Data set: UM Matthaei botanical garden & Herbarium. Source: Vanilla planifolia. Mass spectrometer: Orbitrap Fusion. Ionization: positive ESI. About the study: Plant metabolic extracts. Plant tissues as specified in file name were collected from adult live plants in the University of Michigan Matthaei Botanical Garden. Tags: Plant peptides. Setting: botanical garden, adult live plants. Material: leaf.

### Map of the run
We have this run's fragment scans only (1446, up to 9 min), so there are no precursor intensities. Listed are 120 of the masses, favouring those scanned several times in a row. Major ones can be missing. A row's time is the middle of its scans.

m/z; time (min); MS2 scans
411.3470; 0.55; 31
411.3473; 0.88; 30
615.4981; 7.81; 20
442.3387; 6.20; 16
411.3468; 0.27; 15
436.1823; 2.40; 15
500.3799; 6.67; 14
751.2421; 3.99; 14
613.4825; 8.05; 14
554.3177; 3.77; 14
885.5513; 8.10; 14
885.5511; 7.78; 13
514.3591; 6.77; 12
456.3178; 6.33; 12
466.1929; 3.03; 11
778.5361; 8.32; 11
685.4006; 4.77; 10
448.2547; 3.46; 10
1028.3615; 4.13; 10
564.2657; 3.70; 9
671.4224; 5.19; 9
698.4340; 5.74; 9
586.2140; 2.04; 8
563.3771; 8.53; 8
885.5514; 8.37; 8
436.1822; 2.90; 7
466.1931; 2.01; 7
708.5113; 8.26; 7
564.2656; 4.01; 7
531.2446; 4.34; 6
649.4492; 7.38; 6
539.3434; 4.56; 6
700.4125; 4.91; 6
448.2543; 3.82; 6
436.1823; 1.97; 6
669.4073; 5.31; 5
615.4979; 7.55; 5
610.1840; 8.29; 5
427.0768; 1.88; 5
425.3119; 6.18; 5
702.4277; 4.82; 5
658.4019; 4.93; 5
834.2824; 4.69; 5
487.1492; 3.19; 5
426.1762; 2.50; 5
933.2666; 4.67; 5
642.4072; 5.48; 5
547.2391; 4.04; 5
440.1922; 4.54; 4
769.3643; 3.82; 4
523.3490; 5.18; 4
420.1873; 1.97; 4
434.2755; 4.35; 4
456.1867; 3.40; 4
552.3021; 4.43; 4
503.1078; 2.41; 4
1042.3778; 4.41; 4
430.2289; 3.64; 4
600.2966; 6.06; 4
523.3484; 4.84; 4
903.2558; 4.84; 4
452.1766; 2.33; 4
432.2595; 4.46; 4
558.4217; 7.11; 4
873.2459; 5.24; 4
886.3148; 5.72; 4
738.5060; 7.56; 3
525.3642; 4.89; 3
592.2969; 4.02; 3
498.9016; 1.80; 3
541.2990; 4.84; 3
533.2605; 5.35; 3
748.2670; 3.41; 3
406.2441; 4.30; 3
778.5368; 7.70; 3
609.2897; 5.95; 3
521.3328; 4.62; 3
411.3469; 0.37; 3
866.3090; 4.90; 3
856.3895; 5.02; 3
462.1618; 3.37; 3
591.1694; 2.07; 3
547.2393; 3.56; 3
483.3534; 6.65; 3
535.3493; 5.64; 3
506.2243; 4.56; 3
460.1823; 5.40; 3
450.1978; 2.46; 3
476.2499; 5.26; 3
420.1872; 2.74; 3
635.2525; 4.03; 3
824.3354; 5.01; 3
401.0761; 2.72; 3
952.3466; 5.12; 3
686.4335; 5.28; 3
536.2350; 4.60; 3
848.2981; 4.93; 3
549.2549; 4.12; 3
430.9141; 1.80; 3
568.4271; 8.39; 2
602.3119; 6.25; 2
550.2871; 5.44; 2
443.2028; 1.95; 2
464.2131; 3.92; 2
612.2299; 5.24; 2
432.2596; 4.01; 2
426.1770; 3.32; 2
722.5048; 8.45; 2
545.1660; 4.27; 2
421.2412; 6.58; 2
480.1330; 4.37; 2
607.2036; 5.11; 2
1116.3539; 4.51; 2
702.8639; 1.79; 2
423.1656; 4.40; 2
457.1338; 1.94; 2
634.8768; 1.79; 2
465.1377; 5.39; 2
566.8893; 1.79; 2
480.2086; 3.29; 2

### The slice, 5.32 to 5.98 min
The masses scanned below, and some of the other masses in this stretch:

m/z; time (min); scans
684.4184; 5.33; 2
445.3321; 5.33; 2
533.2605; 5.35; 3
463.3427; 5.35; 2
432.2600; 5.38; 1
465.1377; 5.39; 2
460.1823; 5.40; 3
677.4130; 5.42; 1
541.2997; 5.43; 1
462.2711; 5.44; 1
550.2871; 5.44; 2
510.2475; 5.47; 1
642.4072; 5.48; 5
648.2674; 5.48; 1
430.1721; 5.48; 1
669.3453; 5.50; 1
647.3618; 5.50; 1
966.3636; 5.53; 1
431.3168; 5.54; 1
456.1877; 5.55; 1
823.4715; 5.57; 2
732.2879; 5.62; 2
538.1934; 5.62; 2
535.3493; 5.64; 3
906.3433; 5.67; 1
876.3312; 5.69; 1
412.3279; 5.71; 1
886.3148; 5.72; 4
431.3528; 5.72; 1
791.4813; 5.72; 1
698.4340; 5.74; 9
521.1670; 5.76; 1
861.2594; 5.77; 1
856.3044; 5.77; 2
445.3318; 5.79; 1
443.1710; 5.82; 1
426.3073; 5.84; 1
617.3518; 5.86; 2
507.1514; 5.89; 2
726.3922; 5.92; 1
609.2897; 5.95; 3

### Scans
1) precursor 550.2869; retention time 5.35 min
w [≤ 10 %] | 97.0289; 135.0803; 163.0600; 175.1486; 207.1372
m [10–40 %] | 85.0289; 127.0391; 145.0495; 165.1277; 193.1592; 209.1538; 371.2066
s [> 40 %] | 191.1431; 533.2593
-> C25H44NO12+; most likely C25H40O12 as [M+NH4]+. No structure assigned. Estimated probability 0.99.
Fragment ions: 85.0289: C4H5O2+ | 97.0289: C5H5O2+ | 127.0391: C6H7O3+ | 135.0803: C9H11O+ | 145.0495: C6H9O4+ | 163.0600: C6H11O5+ | 165.1277: C11H17O+ | 175.1486: C13H19+ | 191.1431: C13H19O+ | 193.1592: C13H21O+ | 209.1538: C13H21O2+ | 371.2066: C19H31O7+ | 533.2593: C25H41O12+ loss of NH3

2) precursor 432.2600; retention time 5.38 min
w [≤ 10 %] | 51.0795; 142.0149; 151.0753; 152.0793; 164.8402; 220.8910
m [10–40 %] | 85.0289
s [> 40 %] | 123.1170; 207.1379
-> C21H38NO8+; most likely C21H34O8 as [M+NH4]+. No structure assigned. A better scan would help confirm this. Estimated probability 0.72.
Fragment ions: 85.0289: C4H5O2+ | 123.1170: C9H15+ | 151.0753: C9H11O2+ | 207.1379: C13H19O2+

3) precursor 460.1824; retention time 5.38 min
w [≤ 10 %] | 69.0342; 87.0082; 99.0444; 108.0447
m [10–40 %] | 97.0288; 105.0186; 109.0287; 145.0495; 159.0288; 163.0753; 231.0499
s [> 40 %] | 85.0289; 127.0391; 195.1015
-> C20H30NO11+; most likely C20H26O11 as [M+NH4]+. No structure assigned. Estimated probability 1.00.
Fragment ions: 69.0342: C4H5O+ | 85.0289: C4H5O2+ | 87.0082: C3H3O3+ | 97.0288: C5H5O2+ | 99.0444: C5H7O2+ | 105.0186: C3H5O4+ | 109.0287: C6H5O2+ | 127.0391: C6H7O3+ | 145.0495: C6H9O4+ | 159.0288: C6H7O5+ | 163.0753: C10H11O2+ | 195.1015: C11H15O3+ | 231.0499: C9H11O7+
Candidates for C20H26O11 [M+NH4]+, with the chance of each: C=CCc1cc(OC)c(OC2OC(COC(=O)CC(=O)O)C(O)C(O)C2O)c(OC)c1 (in silico) (11%) | not listed (89%)

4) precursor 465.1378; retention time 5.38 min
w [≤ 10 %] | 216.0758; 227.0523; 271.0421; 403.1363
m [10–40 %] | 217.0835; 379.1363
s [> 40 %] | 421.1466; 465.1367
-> Comes out with scan 3, and the two masses fit one molecule, C20H26O11, as [M+NH4]+ there and [M+Na]+ here. The ion is then C20H26NaO11+.
Fragment ions: 216.0758: C11H13NaO3+• | 217.0835: C11H14NaO3+ | 227.0523: C8H12NaO6+ | 271.0421: C9H12NaO8+ | 379.1363: C17H24NaO8+ loss of C3H2O3 | 421.1466: C19H26NaO9+ loss of CO2 | 465.1367: precursor
Candidates for C20H26O11 [M+Na]+, with the chance of each: CC=Cc1cc(OC)c(OC2OC(COC(=O)CC(=O)O)C(O)C(O)C2O)c(OC)c1 (in silico) (18%) | not listed (82%)

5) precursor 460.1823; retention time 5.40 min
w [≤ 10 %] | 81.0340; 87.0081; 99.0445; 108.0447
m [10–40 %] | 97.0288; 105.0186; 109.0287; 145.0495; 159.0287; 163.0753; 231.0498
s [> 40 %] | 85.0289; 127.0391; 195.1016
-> C20H30NO11+; most likely C20H26O11 as [M+NH4]+. No structure assigned. Estimated probability 0.99.
Fragment ions: 81.0340: C5H5O+ | 85.0289: C4H5O2+ | 87.0081: C3H3O3+ | 97.0288: C5H5O2+ | 99.0445: C5H7O2+ | 105.0186: C3H5O4+ | 109.0287: C6H5O2+ | 127.0391: C6H7O3+ | 145.0495: C6H9O4+ | 159.0287: C6H7O5+ | 163.0753: C10H11O2+ | 195.1016: C11H15O3+ | 231.0498: C9H11O7+
Candidates for C20H26O11 [M+NH4]+, with the chance of each: C=CCc1cc(OC)c(OC2OC(COC(=O)CC(=O)O)C(O)C(O)C2O)c(OC)c1 (in silico) (11%) | not listed (89%)

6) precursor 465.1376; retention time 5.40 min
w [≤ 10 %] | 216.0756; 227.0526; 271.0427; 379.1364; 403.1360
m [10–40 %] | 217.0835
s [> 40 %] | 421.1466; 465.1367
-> Comes out with scan 3, and together they fit one molecule, C20H26O11, as [M+NH4]+ there and [M+Na]+ here. So this ion is probably C20H26NaO11+.
Fragment ions: 216.0756: C11H13NaO3+• | 217.0835: C11H14NaO3+ | 227.0526: C8H12NaO6+ | 271.0427: C9H12NaO8+ | 379.1364: C17H24NaO8+ loss of C3H2O3 | 421.1466: C19H26NaO9+ loss of CO2 | 465.1367: precursor
Candidates for C20H26O11 [M+Na]+, with the chance of each: CC=Cc1cc(OC)c(OC2OC(COC(=O)CC(=O)O)C(O)C(O)C2O)c(OC)c1 (in silico) (18%) | not listed (82%)

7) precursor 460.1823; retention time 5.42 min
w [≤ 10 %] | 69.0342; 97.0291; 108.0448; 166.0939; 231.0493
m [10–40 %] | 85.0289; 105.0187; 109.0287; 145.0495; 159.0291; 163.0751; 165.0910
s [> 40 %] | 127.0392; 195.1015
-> C20H30NO11+; most likely C20H26O11 as [M+NH4]+. No structure assigned. Estimated probability 0.95.
Fragment ions: 69.0342: C4H5O+ | 85.0289: C4H5O2+ | 97.0291: C5H5O2+ | 105.0187: C3H5O4+ | 109.0287: C6H5O2+ | 127.0392: C6H7O3+ | 145.0495: C6H9O4+ | 159.0291: C6H7O5+ | 163.0751: C10H11O2+ | 165.0910: C10H13O2+ | 195.1015: C11H15O3+ | 231.0493: C9H11O7+
Candidates for C20H26O11 [M+NH4]+, with the chance of each: C=CCc1cc(OC)c(OC2OC(COC(=O)CC(=O)O)C(O)C(O)C2O)c(OC)c1 (in silico) (11%) | not listed (89%)

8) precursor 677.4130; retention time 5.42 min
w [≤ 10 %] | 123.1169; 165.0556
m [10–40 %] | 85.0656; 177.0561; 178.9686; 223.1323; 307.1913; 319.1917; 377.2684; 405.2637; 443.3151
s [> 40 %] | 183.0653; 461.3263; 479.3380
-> By mass alone: 123.1169 C9H15+, 85.0656 C5H9O+.

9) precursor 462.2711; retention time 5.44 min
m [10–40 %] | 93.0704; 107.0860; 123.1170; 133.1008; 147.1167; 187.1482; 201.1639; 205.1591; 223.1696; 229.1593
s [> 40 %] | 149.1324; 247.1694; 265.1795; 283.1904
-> C22H40NO9+; most likely C22H36O9 as [M+NH4]+. No structure assigned. Estimated probability 0.77.
Fragment ions: 93.0704: C7H9+ | 107.0860: C8H11+ | 123.1170: C9H15+ | 133.1008: C10H13+ | 147.1167: C11H15+ | 149.1324: C11H17+ | 187.1482: C14H19+ | 201.1639: C15H21+ | 205.1591: C14H21O+ | 223.1696: C14H23O2+ | 229.1593: C16H21O+ | 247.1694: C16H23O2+ | 265.1795: C16H25O3+ | 283.1904: C16H27O4+

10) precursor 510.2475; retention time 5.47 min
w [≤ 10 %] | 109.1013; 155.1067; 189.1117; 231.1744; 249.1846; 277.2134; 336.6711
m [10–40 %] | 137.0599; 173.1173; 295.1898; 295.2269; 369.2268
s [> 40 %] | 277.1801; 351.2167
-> Ranked ion formulas (unconfirmed): C29H36NO7+ 0.48.

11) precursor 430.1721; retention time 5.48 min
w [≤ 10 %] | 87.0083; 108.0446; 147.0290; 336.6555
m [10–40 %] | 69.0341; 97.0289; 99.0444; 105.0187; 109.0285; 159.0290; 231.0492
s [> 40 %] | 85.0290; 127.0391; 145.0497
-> C19H28NO10+; most likely C19H24O10 as [M+NH4]+. No structure assigned. Estimated probability 0.96.
Fragment ions: 69.0341: C4H5O+ | 85.0290: C4H5O2+ | 87.0083: C3H3O3+ | 97.0289: C5H5O2+ | 99.0444: C5H7O2+ | 105.0187: C3H5O4+ | 109.0285: C6H5O2+ | 127.0391: C6H7O3+ | 145.0497: C6H9O4+ | 147.0290: C5H7O5+ | 159.0290: C6H7O5+ | 231.0492: C9H11O7+
Candidates for C19H24O10 [M+NH4]+, with the chance of each: C=CCc1ccc(OC2OC(COC(=O)CC(=O)O)C(O)C(O)C2O)c(OC)c1 (26%) | not listed (74%)

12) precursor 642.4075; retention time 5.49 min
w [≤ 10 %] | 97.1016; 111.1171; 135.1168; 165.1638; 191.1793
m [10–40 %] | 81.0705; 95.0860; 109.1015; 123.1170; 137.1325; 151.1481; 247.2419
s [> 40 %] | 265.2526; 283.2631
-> By mass alone: 165.1638 C12H21+, 151.1481 C11H19+, 137.1325 C10H17+, 135.1168 C10H15+, 123.1170 C9H15+, 111.1171 C8H15+, 109.1015 C8H13+, 97.1016 C7H13+, 95.0860 C7H11+, 81.0705 C6H9+. Ranked ion formulas (unconfirmed): C30H60NO13+ 0.20.

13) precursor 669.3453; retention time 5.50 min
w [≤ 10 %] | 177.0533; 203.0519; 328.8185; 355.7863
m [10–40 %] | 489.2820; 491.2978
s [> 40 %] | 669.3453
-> C32H54NaO13+; most likely C32H54O13 as [M+Na]+. No structure assigned. Estimated probability 0.99.
Fragment ions: 489.2820: C26H42NaO7+ | 491.2978: C26H44NaO7+ | 669.3453: precursor
Candidates for C32H54O13 [M+Na]+, with the chance of each: Lyciumoside VIII, C=CC(C)(CCC=C(C)CCC=C(C)C(O)CC=C(C)COC1OC(CO)C(O)C(O)C1O)OC1OC(CO)C(O)C(O)C1O (10%) | not listed (90%)

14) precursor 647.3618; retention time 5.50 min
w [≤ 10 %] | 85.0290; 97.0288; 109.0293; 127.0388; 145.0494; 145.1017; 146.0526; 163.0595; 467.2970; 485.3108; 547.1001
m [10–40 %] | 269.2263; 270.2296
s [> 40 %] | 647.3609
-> Appears at about the same time as scan 13, and the two masses fit one molecule, C32H54O13, as [M+Na]+ there and [M+H]+ here. The ion is then C32H55O13+.
Fragment ions: 85.0290: C4H5O2+ | 97.0288: C5H5O2+ | 127.0388: C6H7O3+ | 145.0494: C6H9O4+ | 145.1017: C11H13+ | 163.0595: C6H11O5+ | 269.2263: C20H29+ | 485.3108: C26H45O8+ | 647.3609: precursor

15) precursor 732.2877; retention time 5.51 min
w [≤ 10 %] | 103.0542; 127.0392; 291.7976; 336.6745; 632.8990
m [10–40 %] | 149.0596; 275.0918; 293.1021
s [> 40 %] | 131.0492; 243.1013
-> Ranked ion formulas (unconfirmed): C36H46NO15+ 0.20.

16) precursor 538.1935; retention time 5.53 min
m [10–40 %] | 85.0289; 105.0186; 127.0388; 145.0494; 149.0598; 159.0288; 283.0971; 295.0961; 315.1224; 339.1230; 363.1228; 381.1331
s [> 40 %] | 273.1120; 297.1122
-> C25H32NO12+; most likely C25H28O12 as [M+NH4]+. No structure assigned. Estimated probability 0.92.
Fragment ions: 85.0289: C4H5O2+ | 105.0186: C3H5O4+ | 127.0388: C6H7O3+ | 145.0494: C6H9O4+ | 149.0598: C9H9O2+ | 159.0288: C6H7O5+ | 273.1120: C16H17O4+ | 283.0971: C17H15O4+ | 295.0961: C18H15O4+ | 297.1122: C18H17O4+ | 315.1224: C18H19O5+ | 339.1230: C20H19O5+ | 363.1228: C22H19O5+ | 381.1331: C22H21O6+

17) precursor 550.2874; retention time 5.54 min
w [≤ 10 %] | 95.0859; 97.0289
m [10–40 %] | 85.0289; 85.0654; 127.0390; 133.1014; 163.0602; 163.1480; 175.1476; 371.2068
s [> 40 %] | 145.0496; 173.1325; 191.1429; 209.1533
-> C25H44NO12+; most likely C25H40O12 as [M+NH4]+. No structure assigned. Estimated probability 0.81.
Fragment ions: 85.0289: C4H5O2+ | 85.0654: C5H9O+ | 95.0859: C7H11+ | 97.0289: C5H5O2+ | 127.0390: C6H7O3+ | 133.1014: C10H13+ | 145.0496: C6H9O4+ | 163.0602: C6H11O5+ | 163.1480: C12H19+ | 173.1325: C13H17+ | 175.1476: C13H19+ | 191.1429: C13H19O+ | 209.1533: C13H21O2+ | 371.2068: C19H31O7+

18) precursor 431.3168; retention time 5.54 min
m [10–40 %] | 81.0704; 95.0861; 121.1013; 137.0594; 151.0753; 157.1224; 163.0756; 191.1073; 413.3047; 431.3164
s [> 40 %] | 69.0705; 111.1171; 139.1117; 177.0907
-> Ion formula probably C27H43O4+. Estimated probability 0.81.
Fragment ions: 69.0705: C5H9+ | 81.0704: C6H9+ | 95.0861: C7H11+ | 111.1171: C8H15+ | 121.1013: C9H13+ | 137.0594: C8H9O2+ | 139.1117: C9H15O+ | 151.0753: C9H11O2+ | 157.1224: C9H17O2+ | 163.0756: C10H11O2+ | 177.0907: C11H13O2+ | 191.1073: C12H15O2+ | 413.3047: C27H41O3+ loss of H2O | 431.3164: precursor

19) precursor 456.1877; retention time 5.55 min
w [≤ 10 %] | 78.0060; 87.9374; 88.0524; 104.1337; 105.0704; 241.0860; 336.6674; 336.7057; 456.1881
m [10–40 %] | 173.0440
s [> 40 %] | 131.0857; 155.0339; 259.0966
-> C21H30NO10+; most likely C21H26O10 as [M+NH4]+. No structure assigned. A better scan would help confirm this. Estimated probability 0.84.
Fragment ions: 105.0704: C8H9+ | 131.0857: C10H11+ | 155.0339: C7H7O4+ | 173.0440: C7H9O5+ | 241.0860: C15H13O3+ | 259.0966: C15H15O4+ | 456.1881: precursor

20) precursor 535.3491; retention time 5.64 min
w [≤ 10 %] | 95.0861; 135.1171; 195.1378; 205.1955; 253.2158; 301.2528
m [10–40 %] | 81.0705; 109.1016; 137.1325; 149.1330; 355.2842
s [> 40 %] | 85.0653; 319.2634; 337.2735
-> Mass differences fit C6H12O6 to 355.2842. By mass alone: 149.1330 C11H17+, 137.1325 C10H17+, 135.1171 C10H15+, 109.1016 C8H13+, 95.0861 C7H11+, 85.0653 C5H9O+, 81.0705 C6H9+. Ranked ion formulas (unconfirmed): C28H47N4O6+ 0.15.

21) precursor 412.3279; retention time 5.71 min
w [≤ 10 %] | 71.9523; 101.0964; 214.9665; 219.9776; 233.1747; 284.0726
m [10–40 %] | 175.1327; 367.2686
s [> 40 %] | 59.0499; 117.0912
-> C20H46NO7+; most likely C20H42O7 as [M+NH4]+. No structure assigned. Estimated probability 0.96. Likely class: Organooxygen compounds.
Fragment ions: 59.0499: C3H7O+ | 101.0964: C6H13O+ | 117.0912: C6H13O2+ | 175.1327: C9H19O3+ | 367.2686: C18H39O7+ loss of C2H7N
Candidates for C20H42O7 [M+NH4]+, with the chance of each: CCOC(C)COC(C)COC(C)COC(C)COC(C)COC(C)CO (24%) | CCOCC(C)OCC(C)OCC(C)OCC(C)OCC(C)OCC(C)O (20%) | not listed (56%)

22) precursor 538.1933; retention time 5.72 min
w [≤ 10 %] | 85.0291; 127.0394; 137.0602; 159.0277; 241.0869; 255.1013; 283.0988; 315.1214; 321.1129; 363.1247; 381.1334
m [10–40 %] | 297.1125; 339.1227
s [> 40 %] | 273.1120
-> C25H32NO12+; most likely C25H28O12 as [M+NH4]+. No structure assigned. Estimated probability 0.90.
Fragment ions: 85.0291: C4H5O2+ | 137.0602: C8H9O2+ | 241.0869: C15H13O3+ | 273.1120: C16H17O4+ | 297.1125: C18H17O4+ | 315.1214: C18H19O5+ | 339.1227: C20H19O5+ | 363.1247: C22H19O5+ | 381.1334: C22H21O6+

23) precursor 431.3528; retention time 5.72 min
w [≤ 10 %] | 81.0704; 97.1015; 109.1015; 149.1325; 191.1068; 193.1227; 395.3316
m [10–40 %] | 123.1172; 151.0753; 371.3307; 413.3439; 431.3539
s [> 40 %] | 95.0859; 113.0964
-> Ion formula C28H47O3+; adduct and structure open. Estimated probability 0.99.
Fragment ions: 81.0704: C6H9+ | 95.0859: C7H11+ | 97.1015: C7H13+ | 109.1015: C8H13+ | 113.0964: C7H13O+ | 123.1172: C9H15+ | 149.1325: C11H17+ | 151.0753: C9H11O2+ | 191.1068: C12H15O2+ | 193.1227: C12H17O2+ | 371.3307: C26H43O+ loss of C2H4O2 | 395.3316: C28H43O+ loss of 2 H2O | 413.3439: C28H45O2+ loss of H2O | 431.3539: precursor

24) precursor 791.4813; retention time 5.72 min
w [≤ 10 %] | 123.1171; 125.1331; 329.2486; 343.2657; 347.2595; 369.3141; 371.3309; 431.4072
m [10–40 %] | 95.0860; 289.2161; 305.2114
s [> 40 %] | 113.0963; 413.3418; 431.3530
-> By mass alone: 123.1171 C9H15+, 113.0963 C7H13O+, 95.0860 C7H11+.

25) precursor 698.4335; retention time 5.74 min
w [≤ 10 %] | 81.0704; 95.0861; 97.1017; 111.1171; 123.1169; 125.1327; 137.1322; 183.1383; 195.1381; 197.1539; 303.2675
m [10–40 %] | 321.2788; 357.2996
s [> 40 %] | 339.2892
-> By mass alone: 137.1322 C10H17+, 123.1169 C9H15+, 111.1171 C8H15+, 97.1017 C7H13+. Ranked ion formulas (unconfirmed): C33H64NO14+ 0.40.

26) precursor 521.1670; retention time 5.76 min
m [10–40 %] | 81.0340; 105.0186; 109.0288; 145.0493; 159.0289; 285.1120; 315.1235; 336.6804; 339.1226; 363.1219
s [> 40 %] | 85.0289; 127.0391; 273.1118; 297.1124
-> Ion formula probably C25H29O12+. This ion alone may not settle the call. Estimated probability 0.52.
Fragment ions: 81.0340: C5H5O+ | 85.0289: C4H5O2+ | 105.0186: C3H5O4+ | 109.0288: C6H5O2+ | 127.0391: C6H7O3+ | 145.0493: C6H9O4+ | 159.0289: C6H7O5+ | 273.1118: C16H17O4+ | 285.1120: C17H17O4+ | 297.1124: C18H17O4+ | 315.1235: C18H19O5+ | 339.1226: C20H19O5+ | 363.1219: C22H19O5+

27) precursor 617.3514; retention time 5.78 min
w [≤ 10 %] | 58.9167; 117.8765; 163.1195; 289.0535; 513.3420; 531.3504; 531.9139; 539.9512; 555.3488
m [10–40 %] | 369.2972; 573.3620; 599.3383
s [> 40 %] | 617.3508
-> C29H54NaO12+; most likely C29H54O12 as [M+Na]+. No structure assigned. Estimated probability 0.75.
Fragment ions: 289.0535: C9H14NaO9+ | 369.2972: C20H42NaO4+ | 531.3504: C26H52NaO9+ loss of C3H2O3 | 555.3488: C28H52NaO9+ loss of CH2O3 | 573.3620: C28H54NaO10+ loss of CO2 | 599.3383: C29H52NaO11+ loss of H2O | 617.3508: precursor

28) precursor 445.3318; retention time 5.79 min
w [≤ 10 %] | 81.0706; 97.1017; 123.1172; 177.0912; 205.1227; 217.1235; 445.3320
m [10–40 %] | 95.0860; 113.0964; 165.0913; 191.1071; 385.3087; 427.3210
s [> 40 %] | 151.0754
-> Ion formula C28H45O4+; adduct and structure open. Estimated probability 1.00.
Fragment ions: 81.0706: C6H9+ | 95.0860: C7H11+ | 97.1017: C7H13+ | 113.0964: C7H13O+ | 123.1172: C9H15+ | 151.0754: C9H11O2+ | 165.0913: C10H13O2+ | 177.0912: C11H13O2+ | 191.1071: C12H15O2+ | 205.1227: C13H17O2+ | 217.1235: C14H17O2+ | 385.3087: C26H41O2+ loss of C2H4O2 | 427.3210: C28H43O3+ loss of H2O | 445.3320: precursor

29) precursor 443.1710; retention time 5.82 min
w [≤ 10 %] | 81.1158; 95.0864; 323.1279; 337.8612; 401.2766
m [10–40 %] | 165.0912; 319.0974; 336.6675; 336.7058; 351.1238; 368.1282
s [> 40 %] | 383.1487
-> Ion formula probably C24H27O8+. A better scan would help confirm this. Estimated probability 0.88.
Fragment ions: 95.0864: C7H11+ | 165.0912: C10H13O2+ | 323.1279: C20H19O4+ | 351.1238: C21H19O5+ loss of C3H8O3 | 383.1487: C22H23O6+ loss of C2H4O2

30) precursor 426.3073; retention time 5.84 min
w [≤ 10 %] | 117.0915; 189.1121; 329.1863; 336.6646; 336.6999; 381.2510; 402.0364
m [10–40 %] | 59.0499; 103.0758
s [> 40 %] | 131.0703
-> Ion formula probably C20H44NO8+. Estimated probability 0.67.
Fragment ions: 59.0499: C3H7O+ | 103.0758: C5H11O2+ | 117.0915: C6H13O2+ | 131.0703: C6H11O3+ | 189.1121: C9H17O4+

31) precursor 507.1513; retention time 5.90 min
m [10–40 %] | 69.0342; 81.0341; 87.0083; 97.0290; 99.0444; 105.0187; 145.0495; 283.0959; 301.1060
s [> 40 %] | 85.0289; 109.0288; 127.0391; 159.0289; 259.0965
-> By mass alone: 127.0391 C6H7O3+, 109.0288 C6H5O2+, 105.0187 C3H5O4+, 99.0444 C5H7O2+, 97.0290 C5H5O2+, 87.0083 C3H3O3+, 85.0289 C4H5O2+, 81.0341 C5H5O+, 69.0342 C4H5O+. Ranked ion formulas (unconfirmed): C24H27O12+ 0.46.

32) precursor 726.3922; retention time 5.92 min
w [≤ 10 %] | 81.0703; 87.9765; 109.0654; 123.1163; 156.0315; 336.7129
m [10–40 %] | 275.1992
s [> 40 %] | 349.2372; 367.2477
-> Ion formula probably C33H60NO16+. Estimated probability 0.68.
Fragment ions: 81.0703: C6H9+ | 109.0654: C7H9O+ | 123.1163: C9H15+ | 349.2372: C21H33O4+ | 367.2477: C21H35O5+

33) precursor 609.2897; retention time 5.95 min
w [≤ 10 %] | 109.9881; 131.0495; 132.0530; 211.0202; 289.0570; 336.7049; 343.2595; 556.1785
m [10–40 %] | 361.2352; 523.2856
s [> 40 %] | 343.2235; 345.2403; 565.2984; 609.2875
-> C29H46NaO12+; most likely C29H46O12 as [M+Na]+. No structure assigned. Estimated probability 0.86.
Fragment ions: 131.0495: C9H7O+ | 289.0570: C11H13O9+ | 343.2235: C20H32NaO3+ | 343.2595: C21H36NaO2+ | 345.2403: C20H34NaO3+ | 361.2352: C20H34NaO4+ | 523.2856: C26H44NaO9+ loss of C3H2O3 | 565.2984: C28H46NaO10+ loss of CO2 | 609.2875: precursor

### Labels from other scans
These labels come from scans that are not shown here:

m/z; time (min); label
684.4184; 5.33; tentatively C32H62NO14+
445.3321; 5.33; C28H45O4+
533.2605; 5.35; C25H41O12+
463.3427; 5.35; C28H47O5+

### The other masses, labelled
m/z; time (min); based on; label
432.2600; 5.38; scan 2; probably C21H34O8 [M+NH4]+
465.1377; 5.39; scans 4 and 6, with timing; probably [M+Na]+ of the molecule that gives 460.1823 (C20H26O11)
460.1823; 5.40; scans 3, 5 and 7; probably C20H26O11 [M+NH4]+
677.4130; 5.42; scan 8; unlabelled
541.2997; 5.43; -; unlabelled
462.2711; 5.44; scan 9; probably C22H36O9 [M+NH4]+
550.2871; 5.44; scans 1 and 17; probably C25H40O12 [M+NH4]+
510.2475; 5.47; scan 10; unlabelled
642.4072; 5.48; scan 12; unlabelled
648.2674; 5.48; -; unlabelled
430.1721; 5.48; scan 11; probably C19H24O10 [M+NH4]+
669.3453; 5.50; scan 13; probably C32H54O13 [M+Na]+
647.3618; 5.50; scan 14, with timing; probably [M+H]+ of the molecule that gives 669.3453 (C32H54O13)
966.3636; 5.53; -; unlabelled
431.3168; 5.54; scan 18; tentatively C27H43O4+
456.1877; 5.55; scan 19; probably C21H26O10 [M+NH4]+
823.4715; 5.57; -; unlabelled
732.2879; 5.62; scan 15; unlabelled
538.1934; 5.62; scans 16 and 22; probably C25H28O12 [M+NH4]+
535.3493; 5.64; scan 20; unlabelled
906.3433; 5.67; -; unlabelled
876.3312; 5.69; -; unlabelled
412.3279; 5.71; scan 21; probably C20H42O7 [M+NH4]+
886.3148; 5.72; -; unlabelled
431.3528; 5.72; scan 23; C28H47O3+
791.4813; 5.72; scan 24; unlabelled
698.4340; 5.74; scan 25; unlabelled
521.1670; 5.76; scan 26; tentatively C25H29O12+
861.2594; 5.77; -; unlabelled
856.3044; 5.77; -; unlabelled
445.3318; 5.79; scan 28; C28H45O4+
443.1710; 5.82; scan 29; tentatively C24H27O8+
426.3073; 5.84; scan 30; tentatively C20H44NO8+
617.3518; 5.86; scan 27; probably C29H54O12 [M+Na]+
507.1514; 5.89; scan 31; unlabelled
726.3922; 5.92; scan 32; tentatively C33H60NO16+
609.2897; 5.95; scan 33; probably C29H46O12 [M+Na]+

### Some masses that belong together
- At 5.40 min, 2 masses probably come from one molecule, C20H26O11: 460.1823 [M+NH4]+ and 465.1377 [M+Na]+.
- At 5.50 min, 2 masses probably come from one molecule, C32H54O13: 669.3453 [M+Na]+ and 647.3618 [M+H]+.